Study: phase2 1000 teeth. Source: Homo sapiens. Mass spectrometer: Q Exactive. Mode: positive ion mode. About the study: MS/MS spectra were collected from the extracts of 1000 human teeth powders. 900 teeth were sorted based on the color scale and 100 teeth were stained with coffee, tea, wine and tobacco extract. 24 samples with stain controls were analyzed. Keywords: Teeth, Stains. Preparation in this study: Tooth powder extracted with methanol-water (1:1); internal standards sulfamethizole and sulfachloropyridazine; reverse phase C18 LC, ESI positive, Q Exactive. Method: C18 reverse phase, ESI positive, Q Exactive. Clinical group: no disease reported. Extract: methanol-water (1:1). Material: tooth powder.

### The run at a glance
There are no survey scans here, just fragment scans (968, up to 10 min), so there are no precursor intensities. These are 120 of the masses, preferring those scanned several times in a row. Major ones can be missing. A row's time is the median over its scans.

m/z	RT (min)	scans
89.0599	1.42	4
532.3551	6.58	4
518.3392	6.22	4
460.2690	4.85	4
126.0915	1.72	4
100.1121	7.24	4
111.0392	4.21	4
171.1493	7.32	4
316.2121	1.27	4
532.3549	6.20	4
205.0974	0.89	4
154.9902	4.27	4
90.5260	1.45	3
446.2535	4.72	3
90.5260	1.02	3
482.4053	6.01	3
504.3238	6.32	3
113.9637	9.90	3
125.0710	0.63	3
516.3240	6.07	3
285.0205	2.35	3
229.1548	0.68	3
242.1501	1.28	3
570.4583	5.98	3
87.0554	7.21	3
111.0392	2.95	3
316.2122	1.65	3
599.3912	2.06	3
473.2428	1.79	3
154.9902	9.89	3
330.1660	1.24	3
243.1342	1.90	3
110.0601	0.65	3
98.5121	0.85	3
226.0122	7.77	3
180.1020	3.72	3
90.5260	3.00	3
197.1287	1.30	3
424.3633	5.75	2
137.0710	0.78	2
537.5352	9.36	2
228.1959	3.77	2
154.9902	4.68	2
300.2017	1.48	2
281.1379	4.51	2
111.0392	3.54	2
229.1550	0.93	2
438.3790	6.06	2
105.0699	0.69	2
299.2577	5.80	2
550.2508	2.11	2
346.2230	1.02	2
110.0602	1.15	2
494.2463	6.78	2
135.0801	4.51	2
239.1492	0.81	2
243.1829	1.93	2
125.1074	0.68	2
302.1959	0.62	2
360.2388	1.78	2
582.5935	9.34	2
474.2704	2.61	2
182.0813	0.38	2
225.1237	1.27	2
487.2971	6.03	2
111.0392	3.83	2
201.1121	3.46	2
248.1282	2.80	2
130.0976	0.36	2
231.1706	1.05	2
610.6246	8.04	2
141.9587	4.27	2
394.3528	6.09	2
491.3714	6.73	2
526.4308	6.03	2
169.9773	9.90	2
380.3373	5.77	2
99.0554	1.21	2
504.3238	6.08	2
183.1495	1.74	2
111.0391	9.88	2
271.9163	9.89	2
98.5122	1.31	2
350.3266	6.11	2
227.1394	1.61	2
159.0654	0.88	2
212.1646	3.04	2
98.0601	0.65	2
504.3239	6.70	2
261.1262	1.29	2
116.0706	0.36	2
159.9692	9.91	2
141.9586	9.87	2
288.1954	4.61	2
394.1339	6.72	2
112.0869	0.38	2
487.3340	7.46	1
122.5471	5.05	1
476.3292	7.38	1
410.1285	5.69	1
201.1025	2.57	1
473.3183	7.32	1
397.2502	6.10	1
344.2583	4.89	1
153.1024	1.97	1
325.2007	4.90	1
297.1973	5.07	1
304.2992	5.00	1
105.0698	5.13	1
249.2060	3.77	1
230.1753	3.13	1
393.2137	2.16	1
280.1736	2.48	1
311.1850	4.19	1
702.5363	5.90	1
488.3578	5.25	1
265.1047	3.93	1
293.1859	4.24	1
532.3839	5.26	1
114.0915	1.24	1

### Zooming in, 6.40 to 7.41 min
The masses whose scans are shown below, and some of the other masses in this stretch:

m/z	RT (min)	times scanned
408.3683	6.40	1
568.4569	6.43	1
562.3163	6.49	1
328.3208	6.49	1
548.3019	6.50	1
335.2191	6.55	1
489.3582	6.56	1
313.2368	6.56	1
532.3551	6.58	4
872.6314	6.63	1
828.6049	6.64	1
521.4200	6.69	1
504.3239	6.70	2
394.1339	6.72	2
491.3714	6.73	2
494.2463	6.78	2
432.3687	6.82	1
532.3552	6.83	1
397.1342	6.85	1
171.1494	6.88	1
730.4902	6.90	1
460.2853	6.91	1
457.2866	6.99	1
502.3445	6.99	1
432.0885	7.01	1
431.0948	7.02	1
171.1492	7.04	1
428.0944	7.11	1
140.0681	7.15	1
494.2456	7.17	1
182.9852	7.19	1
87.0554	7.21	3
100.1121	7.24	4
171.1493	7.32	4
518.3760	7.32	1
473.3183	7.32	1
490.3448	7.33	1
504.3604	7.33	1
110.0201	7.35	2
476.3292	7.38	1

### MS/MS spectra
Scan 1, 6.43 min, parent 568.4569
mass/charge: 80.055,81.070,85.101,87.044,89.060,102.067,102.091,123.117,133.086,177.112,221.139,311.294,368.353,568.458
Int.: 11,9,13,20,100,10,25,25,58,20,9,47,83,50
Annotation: Ion C33H62NO6+, likely [M+H]+ of C33H61NO6; structure open. Class: Fatty Acyls. A better scan would help confirm this.
Candidates for C33H61NO6 [M+H]+, with the chance of each:
  CCCCCCCCCCCCCCCCCC(=O)OCCN1C(C)(C)CC(OC(=O)CCC(=O)O)CC1(C)C (in silico): 0.18
  something else: 0.82
Fragment ions:
  568.458: C33H62NO6+ (precursor)
  368.353: C23H46NO2+
  311.294: C20H39O2+
  123.117: C9H15+
  102.091: C5H12NO+
  87.044: C4H7O2+
  85.101: C6H13+
  81.070: C6H9+

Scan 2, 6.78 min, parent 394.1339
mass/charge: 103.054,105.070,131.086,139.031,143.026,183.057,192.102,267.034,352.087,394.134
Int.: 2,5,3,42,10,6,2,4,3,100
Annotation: Ranked ion formulas (unconfirmed): C21H26Cl2NO2+, score 0.66. The first would be C21H25Cl2NO2 as [M+H]+. Under C21H26Cl2NO2+: peaks explained: 352.087 C18H20Cl2NO2+, 267.034 C14H13Cl2O+, 192.102 C11H14NO2+, 183.057 C10H12ClO+, 143.026 C7H8ClO+, 139.031 C8H8Cl+, 131.086 C10H11+, 105.070 C8H9+, 103.054 C8H7+.

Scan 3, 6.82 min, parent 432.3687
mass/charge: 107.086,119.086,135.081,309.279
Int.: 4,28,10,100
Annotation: Ion C24H50NO5+, likely [M+NH4]+ of C24H46O5; structure open. Some main peaks are unassigned, so the spectrum may be mixed.

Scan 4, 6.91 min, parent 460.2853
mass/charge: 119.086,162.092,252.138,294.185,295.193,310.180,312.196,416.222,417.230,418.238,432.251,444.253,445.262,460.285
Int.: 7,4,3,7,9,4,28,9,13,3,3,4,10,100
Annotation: Best ion formula, uncertain: C30H38NO3+. A better scan would help confirm this.
Fragment ions:
  460.285: C30H38NO3+ (precursor)
  445.262: C29H35NO3+•
  444.253: C29H34NO3+ (CH4 lost)
  418.238: C27H32NO3+ (C3H6 lost)
  417.230: C27H31NO3+•
  416.222: C27H30NO3+ (C3H8 lost)
  312.196: C20H26NO2+ (C10H12O lost)
  310.180: C20H24NO2+ (C10H14O lost)
  295.193: C20H25NO+•
  294.185: C20H24NO+ (C10H14O2 lost)
  252.138: C17H18NO+
  162.092: C10H12NO+
  119.086: C9H11+

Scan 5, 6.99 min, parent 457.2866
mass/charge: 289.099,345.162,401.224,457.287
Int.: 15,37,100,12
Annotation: Ion C28H42O3P+, likely [M+H]+ of C28H41O3P; structure open.
Candidates for C28H41O3P [M+H]+, with the chance of each:
  CC(C)(C)c1cc(C(C)(C)C)c2op(O)oc3c(C(C)(C)C)cc(C(C)(C)C)cc3c2c1: 0.27
  something else: 0.73
Fragment ions:
  457.287: C28H42O3P+ (precursor)
  401.224: C24H34O3P+ (C4H8 lost)
  345.162: C20H26O3P+ (C8H16 lost)
  289.099: C16H18O3P+ (C12H24 lost)

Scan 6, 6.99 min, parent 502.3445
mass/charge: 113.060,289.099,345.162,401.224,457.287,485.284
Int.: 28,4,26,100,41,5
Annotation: Neutral losses: C2H7N to 457.287. Fragments with one fitting formula: 113.060 C6H9O2+. Ranked ion formulas (unconfirmed): C30H49NO3P+, score 0.23.

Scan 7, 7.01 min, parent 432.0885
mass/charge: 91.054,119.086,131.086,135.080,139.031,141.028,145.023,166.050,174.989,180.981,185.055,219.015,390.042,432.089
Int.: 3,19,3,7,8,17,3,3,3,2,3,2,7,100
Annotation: Neutral losses: C3H6 to 390.042. Fragments with one fitting formula: 135.080 C9H11O+, 131.086 C10H11+, 119.086 C9H11+, 91.054 C7H7+. Possible markers: 91.054 (benzyl or tropylium).

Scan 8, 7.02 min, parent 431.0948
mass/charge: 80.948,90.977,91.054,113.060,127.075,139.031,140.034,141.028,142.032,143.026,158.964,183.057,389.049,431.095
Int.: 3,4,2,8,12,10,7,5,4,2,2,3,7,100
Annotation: Best ion formula, uncertain: C19H20NaO10+. A better scan would help confirm this.

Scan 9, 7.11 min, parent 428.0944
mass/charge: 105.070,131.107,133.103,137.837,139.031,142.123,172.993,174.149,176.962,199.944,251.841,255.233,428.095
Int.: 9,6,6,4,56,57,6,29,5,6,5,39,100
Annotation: Fragments with one fitting formula: 174.149 C9H20NO2+, 142.123 C8H16NO+, 131.107 C7H15O2+, 105.070 C8H9+.

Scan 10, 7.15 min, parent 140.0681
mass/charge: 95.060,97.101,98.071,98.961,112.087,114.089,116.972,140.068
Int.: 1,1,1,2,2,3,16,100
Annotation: Likely inorganic or metal-containing ion. A better scan would help confirm this.

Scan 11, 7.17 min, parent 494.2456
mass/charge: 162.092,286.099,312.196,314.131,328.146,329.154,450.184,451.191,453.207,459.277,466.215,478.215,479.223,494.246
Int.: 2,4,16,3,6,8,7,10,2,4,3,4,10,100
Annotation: Neutral losses: C2H4 to 466.215. Ranked ion formulas (unconfirmed): C29H37NO4P+, score 0.15.

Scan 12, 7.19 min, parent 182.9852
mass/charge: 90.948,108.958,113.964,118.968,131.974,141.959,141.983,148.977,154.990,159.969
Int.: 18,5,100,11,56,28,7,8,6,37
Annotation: Likely inorganic or metal-containing ion.

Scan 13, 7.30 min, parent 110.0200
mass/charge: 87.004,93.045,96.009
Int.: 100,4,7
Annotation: Likely inorganic or metal-containing ion. A better scan would help confirm this.

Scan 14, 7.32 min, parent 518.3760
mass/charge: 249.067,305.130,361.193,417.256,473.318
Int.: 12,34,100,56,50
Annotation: Neutral losses: C2H7N to 473.318. Ranked ion formulas (unconfirmed): C31H53NO3P+, score 0.24.

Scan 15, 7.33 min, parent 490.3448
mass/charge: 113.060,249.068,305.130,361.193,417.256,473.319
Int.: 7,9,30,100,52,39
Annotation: Best ion formula, uncertain: C29H49NO3P+. Class: Benzene and substituted derivatives.
Fragment ions:
  473.319: C29H46O3P+ (NH3 lost)
  417.256: C25H38O3P+ (C4H11N lost)
  361.193: C21H30O3P+ (C8H19N lost)
  305.130: C17H22O3P+ (C12H27N lost)
  249.068: C13H14O3P+

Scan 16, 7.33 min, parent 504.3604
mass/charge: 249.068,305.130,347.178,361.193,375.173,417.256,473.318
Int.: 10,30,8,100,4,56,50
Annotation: Neutral losses: CH5N to 473.318. Ranked ion formulas (unconfirmed): C30H51NO3P+, score 0.22.

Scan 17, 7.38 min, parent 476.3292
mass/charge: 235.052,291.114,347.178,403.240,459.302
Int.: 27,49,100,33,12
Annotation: [M+NH4]+ of C28H43O3P; best candidate, uncertain: bis(2,4-ditert-butylphenyl) hydrogen phosphite, CC(C)(C)c1ccc(OP(O)Oc2ccc(C(C)(C)C)cc2C(C)(C)C)c(C(C)(C)C)c1. Class: Benzene and substituted derivatives.
Candidates for C28H43O3P [M+NH4]+, with the chance of each:
  bis(2,4-ditert-butylphenyl) hydrogen phosphite, CC(C)(C)c1ccc(OP(O)Oc2ccc(C(C)(C)C)cc2C(C)(C)C)c(C(C)(C)C)c1: 0.57
  something else: 0.43
Fragment ions:
  459.302: C28H44O3P+ (NH3 lost)
  403.240: C24H36O3P+ (C4H11N lost)
  347.178: C20H28O3P+ (C8H19N lost)
  291.114: C16H20O3P+ (C12H27N lost)
  235.052: C12H12O3P+

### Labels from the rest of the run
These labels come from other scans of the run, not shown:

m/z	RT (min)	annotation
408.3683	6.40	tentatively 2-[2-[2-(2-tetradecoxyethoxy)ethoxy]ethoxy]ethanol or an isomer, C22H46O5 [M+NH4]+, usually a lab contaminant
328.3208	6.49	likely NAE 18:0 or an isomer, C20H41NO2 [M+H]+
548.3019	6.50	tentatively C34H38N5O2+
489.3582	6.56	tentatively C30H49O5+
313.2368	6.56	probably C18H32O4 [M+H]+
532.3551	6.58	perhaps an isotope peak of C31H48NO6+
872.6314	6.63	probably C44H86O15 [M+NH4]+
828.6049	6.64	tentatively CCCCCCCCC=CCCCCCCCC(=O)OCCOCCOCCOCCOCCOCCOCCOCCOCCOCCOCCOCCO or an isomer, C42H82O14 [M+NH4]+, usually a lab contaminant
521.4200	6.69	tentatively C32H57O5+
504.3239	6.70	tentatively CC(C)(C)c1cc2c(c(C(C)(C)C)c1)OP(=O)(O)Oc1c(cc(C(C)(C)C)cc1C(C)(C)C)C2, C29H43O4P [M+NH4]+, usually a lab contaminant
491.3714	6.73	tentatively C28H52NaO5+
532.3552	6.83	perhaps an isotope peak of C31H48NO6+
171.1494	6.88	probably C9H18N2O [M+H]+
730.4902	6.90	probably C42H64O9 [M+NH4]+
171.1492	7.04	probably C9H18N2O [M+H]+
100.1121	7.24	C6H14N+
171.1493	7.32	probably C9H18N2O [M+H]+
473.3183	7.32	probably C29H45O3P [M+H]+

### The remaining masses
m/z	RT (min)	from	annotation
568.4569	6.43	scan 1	probably C33H61NO6 [M+H]+
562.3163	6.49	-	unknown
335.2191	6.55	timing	probably [M+Na]+ of the molecule that gives 313.2368 (C18H32O4)
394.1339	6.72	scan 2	unknown
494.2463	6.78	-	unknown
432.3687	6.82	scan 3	probably C24H46O5 [M+NH4]+ (the spectrum may be mixed)
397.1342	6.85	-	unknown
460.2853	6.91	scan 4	tentatively C30H38NO3+
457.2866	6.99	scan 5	probably C28H41O3P [M+H]+
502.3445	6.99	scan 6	unknown
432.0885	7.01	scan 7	unknown
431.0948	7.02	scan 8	tentatively C19H20NaO10+
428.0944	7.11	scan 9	unknown
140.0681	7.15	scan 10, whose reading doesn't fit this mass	unknown
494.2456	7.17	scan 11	unknown
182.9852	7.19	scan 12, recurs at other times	probably an inorganic or metal-containing ion (perhaps background, or a peak's tail)
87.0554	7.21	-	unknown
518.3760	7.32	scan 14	unknown
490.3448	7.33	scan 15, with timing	probably [M+NH4]+ of the molecule that gives 473.3183 (C29H45O3P)
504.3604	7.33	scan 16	unknown
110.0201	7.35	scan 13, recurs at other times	probably an inorganic or metal-containing ion (perhaps background, or a peak's tail)
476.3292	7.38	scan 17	tentatively bis(2,4-ditert-butylphenyl) hydrogen phosphite, C28H43O3P [M+NH4]+, usually a lab contaminant

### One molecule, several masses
- At 6.56 min, 2 masses probably come from one molecule, C18H32O4: 313.2368 [M+H]+ and 335.2191 [M+Na]+.
- At 7.32 min, 2 masses probably come from one molecule, C29H45O3P: 473.3183 [M+H]+ and 490.3448 [M+NH4]+.